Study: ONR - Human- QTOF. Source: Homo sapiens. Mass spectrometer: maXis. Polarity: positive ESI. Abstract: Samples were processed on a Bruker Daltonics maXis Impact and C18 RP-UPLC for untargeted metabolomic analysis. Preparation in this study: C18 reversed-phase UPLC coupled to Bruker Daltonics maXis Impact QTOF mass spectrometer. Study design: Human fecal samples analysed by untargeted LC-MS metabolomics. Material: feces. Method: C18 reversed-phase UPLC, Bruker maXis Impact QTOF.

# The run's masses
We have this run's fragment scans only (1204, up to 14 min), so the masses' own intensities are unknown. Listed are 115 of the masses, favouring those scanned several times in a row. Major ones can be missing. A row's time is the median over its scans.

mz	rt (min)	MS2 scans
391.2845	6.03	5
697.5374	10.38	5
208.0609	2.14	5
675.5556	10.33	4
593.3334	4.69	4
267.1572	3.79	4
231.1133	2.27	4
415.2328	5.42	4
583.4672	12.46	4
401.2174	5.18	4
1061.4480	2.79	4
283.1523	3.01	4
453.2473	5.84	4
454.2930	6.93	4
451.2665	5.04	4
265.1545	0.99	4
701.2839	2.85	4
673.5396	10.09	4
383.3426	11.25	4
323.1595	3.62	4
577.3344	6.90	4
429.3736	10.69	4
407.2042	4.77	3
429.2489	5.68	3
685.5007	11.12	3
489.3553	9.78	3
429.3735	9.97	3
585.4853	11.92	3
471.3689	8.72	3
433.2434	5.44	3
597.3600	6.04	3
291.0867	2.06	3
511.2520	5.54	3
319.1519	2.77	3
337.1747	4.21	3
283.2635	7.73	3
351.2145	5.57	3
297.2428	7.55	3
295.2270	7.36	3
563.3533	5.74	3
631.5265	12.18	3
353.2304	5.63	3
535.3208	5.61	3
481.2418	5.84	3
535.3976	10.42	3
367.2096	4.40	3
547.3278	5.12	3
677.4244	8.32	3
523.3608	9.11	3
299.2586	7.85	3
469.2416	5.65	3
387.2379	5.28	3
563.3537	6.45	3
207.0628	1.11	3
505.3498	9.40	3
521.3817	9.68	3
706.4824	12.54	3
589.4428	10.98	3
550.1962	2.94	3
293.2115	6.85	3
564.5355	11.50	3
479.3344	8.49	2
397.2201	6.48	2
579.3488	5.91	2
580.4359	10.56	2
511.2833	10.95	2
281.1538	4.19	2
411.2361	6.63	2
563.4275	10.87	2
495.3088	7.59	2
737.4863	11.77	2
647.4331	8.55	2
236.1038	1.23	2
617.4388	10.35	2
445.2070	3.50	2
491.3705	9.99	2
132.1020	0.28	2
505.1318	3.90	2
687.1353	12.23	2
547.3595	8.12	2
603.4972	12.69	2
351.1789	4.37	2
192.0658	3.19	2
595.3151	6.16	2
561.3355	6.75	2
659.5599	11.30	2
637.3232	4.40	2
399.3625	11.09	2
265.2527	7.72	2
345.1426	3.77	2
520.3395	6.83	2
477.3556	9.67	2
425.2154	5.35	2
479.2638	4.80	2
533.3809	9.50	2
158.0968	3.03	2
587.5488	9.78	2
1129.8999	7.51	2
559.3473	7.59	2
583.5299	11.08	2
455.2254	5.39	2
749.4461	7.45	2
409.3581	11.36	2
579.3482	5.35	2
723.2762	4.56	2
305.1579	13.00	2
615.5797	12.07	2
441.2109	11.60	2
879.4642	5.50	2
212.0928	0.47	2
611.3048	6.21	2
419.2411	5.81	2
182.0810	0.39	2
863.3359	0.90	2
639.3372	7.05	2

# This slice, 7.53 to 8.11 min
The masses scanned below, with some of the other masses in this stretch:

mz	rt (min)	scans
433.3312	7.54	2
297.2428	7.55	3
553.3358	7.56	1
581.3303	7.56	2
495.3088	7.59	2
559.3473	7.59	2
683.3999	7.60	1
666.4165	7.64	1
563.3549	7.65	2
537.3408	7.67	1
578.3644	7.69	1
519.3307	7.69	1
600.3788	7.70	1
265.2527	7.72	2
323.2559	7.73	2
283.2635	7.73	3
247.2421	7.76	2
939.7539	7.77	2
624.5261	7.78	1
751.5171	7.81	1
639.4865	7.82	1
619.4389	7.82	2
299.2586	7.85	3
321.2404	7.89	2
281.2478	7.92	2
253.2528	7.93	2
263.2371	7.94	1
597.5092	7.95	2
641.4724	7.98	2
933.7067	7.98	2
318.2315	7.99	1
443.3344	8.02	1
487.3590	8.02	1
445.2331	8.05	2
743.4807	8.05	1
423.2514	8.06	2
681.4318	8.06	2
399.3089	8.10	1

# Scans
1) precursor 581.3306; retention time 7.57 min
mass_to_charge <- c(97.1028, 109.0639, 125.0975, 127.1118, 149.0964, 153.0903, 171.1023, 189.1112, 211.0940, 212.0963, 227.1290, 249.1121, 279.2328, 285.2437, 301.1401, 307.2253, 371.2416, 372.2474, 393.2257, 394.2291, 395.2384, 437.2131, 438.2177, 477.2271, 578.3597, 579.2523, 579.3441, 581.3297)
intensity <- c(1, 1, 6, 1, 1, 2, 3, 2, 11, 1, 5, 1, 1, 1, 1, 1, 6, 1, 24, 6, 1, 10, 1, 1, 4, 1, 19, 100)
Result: Best ion formula, uncertain: C29H50NaO10+.
Peak formulas, by exact mass:
581.3297 C29H50NaO10+ (precursor)
393.2257 C20H34NaO6+ (loss of C9H16O4)
371.2416 C18H36NaO6+
307.2253 C17H32NaO3+
285.2437 C17H33O3+
279.2328 C18H31O2+
249.1121 C14H17O4+
227.1290 C12H19O4+
211.0940 C9H16NaO4+
171.1023 C9H15O3+
153.0903 C9H13O2+
149.0964 C10H13O+
127.1118 C8H15O+

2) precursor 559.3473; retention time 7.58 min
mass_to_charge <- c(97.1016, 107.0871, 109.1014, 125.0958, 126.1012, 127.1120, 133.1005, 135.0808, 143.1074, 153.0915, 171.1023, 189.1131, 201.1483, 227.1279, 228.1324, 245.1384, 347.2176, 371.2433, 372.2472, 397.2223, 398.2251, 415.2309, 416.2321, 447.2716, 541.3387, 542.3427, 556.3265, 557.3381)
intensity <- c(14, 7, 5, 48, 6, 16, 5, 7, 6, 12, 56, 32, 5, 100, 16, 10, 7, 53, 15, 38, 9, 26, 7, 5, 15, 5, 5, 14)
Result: Best ion formula, uncertain: C29H51O10+.
Peak formulas, by exact mass:
541.3387 C29H49O9+ (loss of H2O)
397.2223 C21H33O7+ (loss of C8H18O3)
371.2433 C20H35O6+ (loss of C9H16O4)
245.1384 C12H21O5+
227.1279 C12H19O4+
201.1483 C11H21O3+
189.1131 C9H17O4+
171.1023 C9H15O3+
153.0915 C9H13O2+
143.1074 C8H15O2+
135.0808 C9H11O+
133.1005 C10H13+
127.1120 C8H15O+
125.0958 C8H13O+
109.1014 C8H13+
97.1016 C7H13+

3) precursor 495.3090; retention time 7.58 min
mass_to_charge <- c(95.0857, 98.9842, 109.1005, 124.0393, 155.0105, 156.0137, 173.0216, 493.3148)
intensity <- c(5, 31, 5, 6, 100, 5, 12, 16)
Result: Ion C24H48O8P+, likely [M+H]+ of C24H47O8P; structure open. Confidence 0.95. Likely class: Glycerophospholipids.
Peak formulas, by exact mass:
173.0216 C3H10O6P+
155.0105 C3H8O5P+
109.1005 C8H13+
98.9842 H4O4P+
95.0857 C7H11+

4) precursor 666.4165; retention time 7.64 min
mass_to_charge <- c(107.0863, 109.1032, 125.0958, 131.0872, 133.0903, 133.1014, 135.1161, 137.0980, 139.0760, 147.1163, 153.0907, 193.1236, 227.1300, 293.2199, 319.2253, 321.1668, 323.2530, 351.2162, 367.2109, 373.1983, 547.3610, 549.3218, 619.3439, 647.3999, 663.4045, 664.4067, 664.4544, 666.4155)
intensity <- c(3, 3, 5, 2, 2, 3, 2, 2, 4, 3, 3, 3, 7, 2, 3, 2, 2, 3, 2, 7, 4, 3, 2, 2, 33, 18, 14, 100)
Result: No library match. Formula: undetermined. By mass alone: 139.0760 C8H11O2+, 133.1014 C10H13+, 107.0863 C8H11+.

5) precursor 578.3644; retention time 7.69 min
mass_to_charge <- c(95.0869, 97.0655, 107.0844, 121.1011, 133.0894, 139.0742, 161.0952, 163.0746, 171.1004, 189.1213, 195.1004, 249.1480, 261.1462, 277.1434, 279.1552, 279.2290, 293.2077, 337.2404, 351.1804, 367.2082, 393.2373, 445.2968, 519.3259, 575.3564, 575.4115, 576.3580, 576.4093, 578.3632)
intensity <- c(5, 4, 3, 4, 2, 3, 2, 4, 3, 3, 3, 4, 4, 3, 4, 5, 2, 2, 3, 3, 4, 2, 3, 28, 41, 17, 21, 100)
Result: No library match. Formula: undetermined. By mass alone: 121.1011 C9H13+, 97.0655 C6H9O+.

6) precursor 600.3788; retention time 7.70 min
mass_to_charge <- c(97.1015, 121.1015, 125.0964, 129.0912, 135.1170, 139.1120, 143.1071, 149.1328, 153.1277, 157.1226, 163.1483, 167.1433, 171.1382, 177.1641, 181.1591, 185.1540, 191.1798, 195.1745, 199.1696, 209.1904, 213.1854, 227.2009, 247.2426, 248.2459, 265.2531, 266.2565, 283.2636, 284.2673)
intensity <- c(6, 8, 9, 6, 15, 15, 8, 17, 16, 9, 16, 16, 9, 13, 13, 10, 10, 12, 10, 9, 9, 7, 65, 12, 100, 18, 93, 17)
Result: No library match. Formula: undetermined. By mass alone: 171.1382 C10H19O2+, 167.1433 C11H19O+, 163.1483 C12H19+, 157.1226 C9H17O2+, 153.1277 C10H17O+, 149.1328 C11H17+, 143.1071 C8H15O2+, 139.1120 C9H15O+, 135.1170 C10H15+, 129.0912 C7H13O2+, 125.0964 C8H13O+, 121.1015 C9H13+, 97.1015 C7H13+.

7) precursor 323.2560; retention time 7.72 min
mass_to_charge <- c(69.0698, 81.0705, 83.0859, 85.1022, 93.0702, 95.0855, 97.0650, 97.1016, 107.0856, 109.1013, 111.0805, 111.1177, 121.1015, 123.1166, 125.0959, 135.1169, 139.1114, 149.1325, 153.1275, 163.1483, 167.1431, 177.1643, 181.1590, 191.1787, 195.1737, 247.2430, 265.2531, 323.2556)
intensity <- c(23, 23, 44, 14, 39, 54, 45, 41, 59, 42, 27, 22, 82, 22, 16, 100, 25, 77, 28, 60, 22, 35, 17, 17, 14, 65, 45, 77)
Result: Best ion formula, uncertain: C18H36NaO3+. Confidence 0.75.
Peak formulas, by exact mass:
323.2556 C18H36NaO3+ (precursor)
265.2531 C18H33O+
247.2430 C18H31+
181.1590 C12H21O+
177.1643 C13H21+
167.1431 C11H19O+
163.1483 C12H19+
153.1275 C10H17O+
149.1325 C11H17+
139.1114 C9H15O+
135.1169 C10H15+
125.0959 C8H13O+
123.1166 C9H15+
121.1015 C9H13+
111.1177 C8H15+
111.0805 C7H11O+
109.1013 C8H13+
107.0856 C8H11+
97.1016 C7H13+
97.0650 C6H9O+
95.0855 C7H11+
93.0702 C7H9+
85.1022 C6H13+
83.0859 C6H11+
81.0705 C6H9+
69.0698 C5H9+
Ranked candidates for C18H36O3 [M+Na]+:
18-hydroxyoctadecanoic acid, O=C(O)CCCCCCCCCCCCCCCCCO, p=0.24
10(S)-Hydroxyoctadecanoic acid, CCCCCCCCC(O)CCCCCCCCC(=O)O, p=0.11
9-hydroxy-octadecanoate, CCCCCCCCCC(O)CCCCCCCC(=O)O, p=0.04
11-Hydroxystearic acid, CCCCCCCC(O)CCCCCCCCCC(=O)O, p=0.04
something else, p=0.57

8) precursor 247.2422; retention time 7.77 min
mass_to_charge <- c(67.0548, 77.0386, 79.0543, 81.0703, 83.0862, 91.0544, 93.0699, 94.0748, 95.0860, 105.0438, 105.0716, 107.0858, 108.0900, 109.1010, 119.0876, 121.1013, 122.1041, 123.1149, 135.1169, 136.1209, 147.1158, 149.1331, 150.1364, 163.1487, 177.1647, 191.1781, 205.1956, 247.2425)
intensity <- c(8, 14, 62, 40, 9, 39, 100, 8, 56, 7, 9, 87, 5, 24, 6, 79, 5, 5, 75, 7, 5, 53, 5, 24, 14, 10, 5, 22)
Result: The ion is C18H31+. Confidence 1.00.
Peak formulas, by exact mass:
247.2425 C18H31+ (precursor)
205.1956 C15H25+ (loss of C3H6)
177.1647 C13H21+ (loss of C5H10)
163.1487 C12H19+ (loss of C6H12)
149.1331 C11H17+ (loss of C7H14)
135.1169 C10H15+ (loss of C8H16)
121.1013 C9H13+ (loss of C9H18)
109.1010 C8H13+ (loss of C10H18)
107.0858 C8H11+ (loss of C10H20)
95.0860 C7H11+ (loss of C11H20)
93.0699 C7H9+ (loss of C11H22)
91.0544 C7H7+ (loss of C11H24)
83.0862 C6H11+ (loss of C12H20)
81.0703 C6H9+ (loss of C12H22)
79.0543 C6H7+ (loss of C12H24)
77.0386 C6H5+ (loss of C12H26)
67.0548 C5H7+ (loss of C13H24)

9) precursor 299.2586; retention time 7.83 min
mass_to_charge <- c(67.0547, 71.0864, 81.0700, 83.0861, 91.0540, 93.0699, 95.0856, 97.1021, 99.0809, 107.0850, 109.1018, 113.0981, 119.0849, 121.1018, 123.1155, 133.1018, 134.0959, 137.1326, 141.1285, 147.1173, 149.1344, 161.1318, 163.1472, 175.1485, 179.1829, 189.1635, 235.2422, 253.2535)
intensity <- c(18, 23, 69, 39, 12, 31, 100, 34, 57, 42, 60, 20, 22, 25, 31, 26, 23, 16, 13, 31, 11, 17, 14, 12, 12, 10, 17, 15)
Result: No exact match. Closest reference: FA 18:2;O ([M+H]+ 297.2424), shifted by +2.0157 (+H2). That gives C18H34O3 ([M+H]+). The link is tentative.
Peak formulas, by exact mass:
147.1173 C11H15+
141.1285 C9H17O+ (loss of C9H18O2)
137.1326 C10H17+ (loss of C8H18O3)
133.1018 C10H13+
121.1018 C9H13+
119.0849 C9H11+
109.1018 C8H13+ (loss of C10H22O3)
107.0850 C8H11+
99.0809 C6H11O+
97.1021 C7H13+
95.0856 C7H11+
93.0699 C7H9+
91.0540 C7H7+
83.0861 C6H11+
81.0700 C6H9+
71.0864 C5H11+
67.0547 C5H7+

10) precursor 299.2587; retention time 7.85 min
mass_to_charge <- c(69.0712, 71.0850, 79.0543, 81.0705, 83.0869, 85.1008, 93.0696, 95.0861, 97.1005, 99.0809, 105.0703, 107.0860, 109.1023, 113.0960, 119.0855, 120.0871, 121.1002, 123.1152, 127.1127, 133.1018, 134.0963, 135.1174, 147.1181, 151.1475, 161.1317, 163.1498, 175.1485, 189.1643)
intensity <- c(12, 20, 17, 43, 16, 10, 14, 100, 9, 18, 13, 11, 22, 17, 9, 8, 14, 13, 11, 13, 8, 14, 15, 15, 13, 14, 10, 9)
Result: A weak lead: MG 15:0, C18H36O4, [M+H-H2O]+. Confidence 0.52.
Peak formulas, by exact mass:
151.1475 C11H19+ (loss of C7H16O3)
147.1181 C11H15+
135.1174 C10H15+
133.1018 C10H13+
127.1127 C8H15O+ (loss of C10H20O2)
119.0855 C9H11+
113.0960 C7H13O+ (loss of C11H22O2)
109.1023 C8H13+ (loss of C10H22O3)
107.0860 C8H11+
105.0703 C8H9+
99.0809 C6H11O+
97.1005 C7H13+
95.0861 C7H11+
93.0696 C7H9+
85.1008 C6H13+
81.0705 C6H9+
79.0543 C6H7+
71.0850 C5H11+

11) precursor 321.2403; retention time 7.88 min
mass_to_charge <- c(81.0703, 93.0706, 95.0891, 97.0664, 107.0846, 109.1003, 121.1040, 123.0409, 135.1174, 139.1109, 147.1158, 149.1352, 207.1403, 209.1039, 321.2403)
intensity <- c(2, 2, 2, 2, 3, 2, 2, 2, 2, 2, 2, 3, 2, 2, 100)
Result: Comes out with scan 9, and together they fit one molecule, C18H34O3, as [M+H]+ there and [M+Na]+ here. That would make the ion C18H34NaO3+.

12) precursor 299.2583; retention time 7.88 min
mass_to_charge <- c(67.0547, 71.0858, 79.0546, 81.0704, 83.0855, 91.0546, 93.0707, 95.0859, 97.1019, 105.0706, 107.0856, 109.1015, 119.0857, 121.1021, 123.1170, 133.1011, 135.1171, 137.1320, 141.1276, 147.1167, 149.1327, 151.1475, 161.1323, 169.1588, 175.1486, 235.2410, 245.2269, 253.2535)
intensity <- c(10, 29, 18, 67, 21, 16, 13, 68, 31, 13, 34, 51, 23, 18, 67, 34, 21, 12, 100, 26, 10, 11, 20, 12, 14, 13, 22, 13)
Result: The ion is C18H35O3+. Confidence 1.00. Likely class: Fatty Acyls.
Peak formulas, by exact mass:
253.2535 C17H33O+ (loss of CH2O2)
245.2269 C18H29+ (loss of 3 H2O)
169.1588 C11H21O+ (loss of C7H14O2)
161.1323 C12H17+
151.1475 C11H19+ (loss of C7H16O3)
149.1327 C11H17+
147.1167 C11H15+
141.1276 C9H17O+ (loss of C9H18O2)
137.1320 C10H17+ (loss of C8H18O3)
135.1171 C10H15+
133.1011 C10H13+
123.1170 C9H15+ (loss of C9H20O3)
121.1021 C9H13+
119.0857 C9H11+
109.1015 C8H13+ (loss of C10H22O3)
107.0856 C8H11+
105.0706 C8H9+
97.1019 C7H13+
95.0859 C7H11+
93.0707 C7H9+
91.0546 C7H7+
83.0855 C6H11+
81.0704 C6H9+
79.0546 C6H7+
71.0858 C5H11+
67.0547 C5H7+

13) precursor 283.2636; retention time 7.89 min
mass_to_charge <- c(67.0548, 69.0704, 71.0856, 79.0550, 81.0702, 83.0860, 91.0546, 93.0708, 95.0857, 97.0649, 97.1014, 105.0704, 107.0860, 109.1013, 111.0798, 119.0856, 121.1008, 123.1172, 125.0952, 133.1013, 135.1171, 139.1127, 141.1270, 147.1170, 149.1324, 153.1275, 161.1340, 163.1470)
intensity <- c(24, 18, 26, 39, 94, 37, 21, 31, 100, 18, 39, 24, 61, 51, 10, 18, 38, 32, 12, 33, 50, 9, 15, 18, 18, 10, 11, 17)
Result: [M+H]+ of C18H34O2. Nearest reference: FA 18:1; the fit is partial. (fatty acid).
Peak formulas, by exact mass:
149.1324 C11H17+
147.1170 C11H15+
141.1270 C9H17O+ (loss of C9H18O)
139.1127 C9H15O+ (loss of C9H20O)
135.1171 C10H15+
133.1013 C10H13+
123.1172 C9H15+ (loss of C9H20O2)
121.1008 C9H13+
119.0856 C9H11+
111.0798 C7H11O+ (loss of C11H24O)
109.1013 C8H13+ (loss of C10H22O2)
107.0860 C8H11+
97.1014 C7H13+ (loss of C11H22O2)
97.0649 C6H9O+ (loss of C12H26O)
95.0857 C7H11+ (loss of C11H24O2)
93.0708 C7H9+
83.0860 C6H11+
81.0702 C6H9+
79.0550 C6H7+
71.0856 C5H11+
69.0704 C5H9+
67.0548 C5H7+

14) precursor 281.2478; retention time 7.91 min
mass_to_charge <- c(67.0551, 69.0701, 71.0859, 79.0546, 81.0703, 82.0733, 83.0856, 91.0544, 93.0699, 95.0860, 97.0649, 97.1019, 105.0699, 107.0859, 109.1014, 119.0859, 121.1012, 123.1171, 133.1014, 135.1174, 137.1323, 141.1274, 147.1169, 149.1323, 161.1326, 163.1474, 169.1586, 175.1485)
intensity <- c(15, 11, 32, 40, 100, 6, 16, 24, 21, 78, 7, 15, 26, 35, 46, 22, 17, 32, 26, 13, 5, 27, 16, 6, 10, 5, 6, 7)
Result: Comes out with scan 10, and the two masses fit one molecule, C18H36O4, as [M+H-H2O]+ there and [M+H-2H2O]+ here. So this ion is probably C18H33O2+.
Peak formulas, by exact mass:
169.1586 C11H21O+ (loss of C7H12O)
149.1323 C11H17+ (loss of C7H16O2)
147.1169 C11H15+
141.1274 C9H17O+ (loss of C9H16O)
137.1323 C10H17+ (loss of C8H16O2)
135.1174 C10H15+ (loss of C8H18O2)
133.1014 C10H13+
123.1171 C9H15+ (loss of C9H18O2)
121.1012 C9H13+ (loss of C9H20O2)
119.0859 C9H11+
109.1014 C8H13+ (loss of C10H20O2)
107.0859 C8H11+ (loss of C10H22O2)
105.0699 C8H9+
97.1019 C7H13+ (loss of C11H20O2)
97.0649 C6H9O+ (loss of C12H24O)
95.0860 C7H11+ (loss of C11H22O2)
93.0699 C7H9+ (loss of C11H24O2)
91.0544 C7H7+
83.0856 C6H11+ (loss of C12H22O2)
81.0703 C6H9+
79.0546 C6H7+
71.0859 C5H11+
69.0701 C5H9+
67.0551 C5H7+

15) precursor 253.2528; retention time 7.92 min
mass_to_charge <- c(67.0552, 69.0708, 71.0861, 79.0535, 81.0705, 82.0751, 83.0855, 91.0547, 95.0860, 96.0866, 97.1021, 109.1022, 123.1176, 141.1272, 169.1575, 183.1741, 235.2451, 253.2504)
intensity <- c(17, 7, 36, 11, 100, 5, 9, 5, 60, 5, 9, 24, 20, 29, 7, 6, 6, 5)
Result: The ion is C17H33O+. Confidence 1.00.
Peak formulas, by exact mass:
253.2504 C17H33O+ (precursor)
183.1741 C12H23O+ (loss of C5H10)
141.1272 C9H17O+ (loss of C8H16)
123.1176 C9H15+ (loss of C8H18O)
109.1022 C8H13+ (loss of C9H20O)
97.1021 C7H13+ (loss of C10H20O)
95.0860 C7H11+ (loss of C10H22O)
83.0855 C6H11+ (loss of C11H22O)
81.0705 C6H9+ (loss of C11H24O)
79.0535 C6H7+
71.0861 C5H11+ (loss of C12H22O)
69.0708 C5H9+ (loss of C12H24O)
67.0552 C5H7+ (loss of C12H26O)

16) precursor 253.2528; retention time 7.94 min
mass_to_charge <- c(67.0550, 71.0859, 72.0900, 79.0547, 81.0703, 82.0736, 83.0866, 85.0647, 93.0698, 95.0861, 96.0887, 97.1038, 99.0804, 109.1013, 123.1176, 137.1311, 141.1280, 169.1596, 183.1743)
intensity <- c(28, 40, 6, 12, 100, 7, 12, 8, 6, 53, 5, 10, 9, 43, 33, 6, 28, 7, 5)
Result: The ion is C17H33O+. Confidence 0.99.
Peak formulas, by exact mass:
183.1743 C12H23O+ (loss of C5H10)
169.1596 C11H21O+ (loss of C6H12)
141.1280 C9H17O+ (loss of C8H16)
123.1176 C9H15+ (loss of C8H18O)
109.1013 C8H13+ (loss of C9H20O)
99.0804 C6H11O+ (loss of C11H22)
95.0861 C7H11+ (loss of C10H22O)
93.0698 C7H9+
85.0647 C5H9O+ (loss of C12H24)
83.0866 C6H11+ (loss of C11H22O)
81.0703 C6H9+ (loss of C11H24O)
79.0547 C6H7+
71.0859 C5H11+ (loss of C12H22O)
67.0550 C5H7+ (loss of C12H26O)

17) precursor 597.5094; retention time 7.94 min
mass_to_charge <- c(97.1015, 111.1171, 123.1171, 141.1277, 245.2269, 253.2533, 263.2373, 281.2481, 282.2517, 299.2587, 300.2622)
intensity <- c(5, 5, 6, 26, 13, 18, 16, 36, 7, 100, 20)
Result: The ion is C36H69O6+. Confidence 0.94.
Peak formulas, by exact mass:
299.2587 C18H35O3+
281.2481 C18H33O2+
263.2373 C18H31O+
253.2533 C17H33O+
245.2269 C18H29+
141.1277 C9H17O+
123.1171 C9H15+
111.1171 C8H15+
97.1015 C7H13+

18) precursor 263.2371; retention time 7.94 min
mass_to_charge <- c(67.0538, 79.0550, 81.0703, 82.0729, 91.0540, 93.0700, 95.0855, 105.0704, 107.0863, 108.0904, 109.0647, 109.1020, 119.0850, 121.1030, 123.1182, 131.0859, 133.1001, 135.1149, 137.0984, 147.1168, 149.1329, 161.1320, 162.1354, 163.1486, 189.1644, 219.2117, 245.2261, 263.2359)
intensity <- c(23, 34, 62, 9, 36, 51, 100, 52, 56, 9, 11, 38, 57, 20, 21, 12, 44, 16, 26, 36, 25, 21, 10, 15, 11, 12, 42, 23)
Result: The ion is C18H31O+. Confidence 1.00.
Peak formulas, by exact mass:
263.2359 C18H31O+ (precursor)
245.2261 C18H29+ (loss of H2O)
219.2117 C16H27+ (loss of C2H4O)
189.1644 C14H21+ (loss of C4H10O)
163.1486 C12H19+ (loss of C6H12O)
161.1320 C12H17+ (loss of C6H14O)
149.1329 C11H17+ (loss of C7H14O)
147.1168 C11H15+ (loss of C7H16O)
131.0859 C10H11+
119.0850 C9H11+ (loss of C9H20O)
109.1020 C8H13+ (loss of C10H18O)
109.0647 C7H9O+ (loss of C11H22)
107.0863 C8H11+ (loss of C10H20O)
105.0704 C8H9+ (loss of C10H22O)
95.0855 C7H11+ (loss of C11H20O)
93.0700 C7H9+ (loss of C11H22O)
91.0540 C7H7+ (loss of C11H24O)
81.0703 C6H9+ (loss of C12H22O)
79.0550 C6H7+ (loss of C12H24O)
67.0538 C5H7+ (loss of C13H24O)

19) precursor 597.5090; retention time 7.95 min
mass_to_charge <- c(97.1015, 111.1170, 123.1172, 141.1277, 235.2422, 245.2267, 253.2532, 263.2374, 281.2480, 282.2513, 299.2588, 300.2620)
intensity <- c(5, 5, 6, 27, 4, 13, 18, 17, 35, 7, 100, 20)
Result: The ion is C36H69O6+. Confidence 0.94.
Peak formulas, by exact mass:
299.2588 C18H35O3+
281.2480 C18H33O2+
263.2374 C18H31O+
253.2532 C17H33O+
245.2267 C18H29+
235.2422 C17H31+
141.1277 C9H17O+
123.1172 C9H15+
111.1170 C8H15+
97.1015 C7H13+

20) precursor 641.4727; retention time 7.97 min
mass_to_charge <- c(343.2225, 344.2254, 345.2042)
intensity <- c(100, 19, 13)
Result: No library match. Ranked ion formulas (unconfirmed): C35H65N2O8+ 0.11.

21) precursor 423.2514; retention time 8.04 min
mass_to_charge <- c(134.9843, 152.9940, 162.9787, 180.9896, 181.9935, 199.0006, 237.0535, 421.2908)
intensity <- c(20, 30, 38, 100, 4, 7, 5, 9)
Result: Tentatively dibutyl 2-dibutoxyphosphorylbutanedioate, CCCCOC(=O)CC(C(=O)OCCCC)P(=O)(OCCCC)OCCCC (C20H39O7P, [M+H]+). This ion alone may not settle the call. Confidence 0.62.
Peak formulas, by exact mass:
237.0535 C8H14O6P+ (loss of C12H26O)
199.0006 C4H8O7P+
180.9896 C4H6O6P+
162.9787 C4H4O5P+
134.9843 C3H4O4P+

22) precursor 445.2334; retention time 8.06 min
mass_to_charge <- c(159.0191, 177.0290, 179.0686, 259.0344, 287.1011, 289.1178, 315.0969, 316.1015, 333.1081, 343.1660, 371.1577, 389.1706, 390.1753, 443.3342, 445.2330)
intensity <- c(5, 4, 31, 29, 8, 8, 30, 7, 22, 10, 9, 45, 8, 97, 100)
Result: Appears at about the same time as scan 21, and together they fit one molecule, C20H39O7P, as [M+H]+ there and [M+Na]+ here. That would make the ion C20H39NaO7P+.
Peak formulas, by exact mass:
445.2330 C20H39NaO7P+ (precursor)
389.1706 C16H31NaO7P+ (loss of C4H8)
333.1081 C12H23NaO7P+ (loss of C8H16)
315.0969 C12H21NaO6P+ (loss of C8H18O)
289.1178 C11H23NaO5P+ (loss of C9H16O2)
287.1011 C11H21NaO5P+ (loss of C9H18O2)
259.0344 C8H13NaO6P+ (loss of C12H26O)
179.0686 C8H12NaO3+
177.0290 C4H11NaO4P+
159.0191 C4H9NaO3P+

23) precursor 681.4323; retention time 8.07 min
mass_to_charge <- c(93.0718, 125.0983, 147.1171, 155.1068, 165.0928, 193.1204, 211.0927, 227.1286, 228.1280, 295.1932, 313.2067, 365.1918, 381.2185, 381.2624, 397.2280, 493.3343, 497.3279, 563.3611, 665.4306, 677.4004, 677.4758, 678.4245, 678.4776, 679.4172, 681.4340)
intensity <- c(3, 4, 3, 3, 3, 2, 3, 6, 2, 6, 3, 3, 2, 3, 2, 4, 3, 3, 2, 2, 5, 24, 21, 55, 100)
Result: Best ion formula, uncertain: C39H62NaO8+. This scan alone may not settle the call.

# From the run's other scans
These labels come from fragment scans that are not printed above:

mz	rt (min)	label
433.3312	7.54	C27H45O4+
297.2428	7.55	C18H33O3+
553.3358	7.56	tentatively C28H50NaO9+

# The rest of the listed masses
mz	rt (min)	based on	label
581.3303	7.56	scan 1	tentatively C29H50NaO10+
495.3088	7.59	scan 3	probably C24H47O8P [M+H]+
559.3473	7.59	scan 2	tentatively C29H51O10+
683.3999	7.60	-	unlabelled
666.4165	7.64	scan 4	unlabelled
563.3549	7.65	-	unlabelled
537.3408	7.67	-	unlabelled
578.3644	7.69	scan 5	unlabelled
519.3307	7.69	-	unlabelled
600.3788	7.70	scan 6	unlabelled
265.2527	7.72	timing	probably [M+H-H2O]+ of the molecule that gives 283.2635 (tentatively FA 18:1 or an isomer)
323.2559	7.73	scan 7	tentatively C18H36NaO3+
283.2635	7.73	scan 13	tentatively FA 18:1 or an isomer, C18H34O2 [M+H]+
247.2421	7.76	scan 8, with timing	probably [M+H-2H2O]+ of the molecule that gives 283.2635 (tentatively FA 18:1 or an isomer)
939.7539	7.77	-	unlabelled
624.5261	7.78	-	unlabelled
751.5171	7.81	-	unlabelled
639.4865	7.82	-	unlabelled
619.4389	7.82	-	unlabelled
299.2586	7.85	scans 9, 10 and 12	tentatively MG 15:0, C18H36O4 [M+H-H2O]+
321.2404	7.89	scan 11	probably C18H34NaO3+
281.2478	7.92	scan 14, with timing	probably [M+H-2H2O]+ of the molecule that gives 299.2586 (tentatively MG 15:0)
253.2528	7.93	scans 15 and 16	C17H33O+
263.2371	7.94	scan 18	C18H31O+
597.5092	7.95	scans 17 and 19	C36H69O6+
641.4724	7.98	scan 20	unlabelled
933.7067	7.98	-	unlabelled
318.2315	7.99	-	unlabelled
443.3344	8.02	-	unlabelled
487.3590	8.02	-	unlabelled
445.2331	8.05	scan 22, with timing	probably [M+Na]+ of the molecule that gives 423.2514 (tentatively dibutyl 2-dibutoxyphosphorylbutanedioate), usually a lab contaminant
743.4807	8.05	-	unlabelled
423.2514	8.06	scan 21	tentatively dibutyl 2-dibutoxyphosphorylbutanedioate, C20H39O7P [M+H]+, usually a lab contaminant
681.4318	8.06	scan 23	tentatively C39H62NaO8+
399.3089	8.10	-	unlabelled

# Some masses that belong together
- At 7.73 min, 3 masses probably come from one molecule, tentatively FA 18:1 or an isomer (C18H34O2): 283.2635 [M+H]+, 265.2527 [M+H-H2O]+ and 247.2421 [M+H-2H2O]+.
- At 7.85 min, 2 masses probably come from one molecule, tentatively MG 15:0 (C18H36O4): 299.2586 [M+H-H2O]+ and 281.2478 [M+H-2H2O]+.
- At 8.06 min, 2 masses probably come from one molecule, tentatively dibutyl 2-dibutoxyphosphorylbutanedioate (C20H39O7P), usually a lab contaminant: 423.2514 [M+H]+ and 445.2331 [M+Na]+.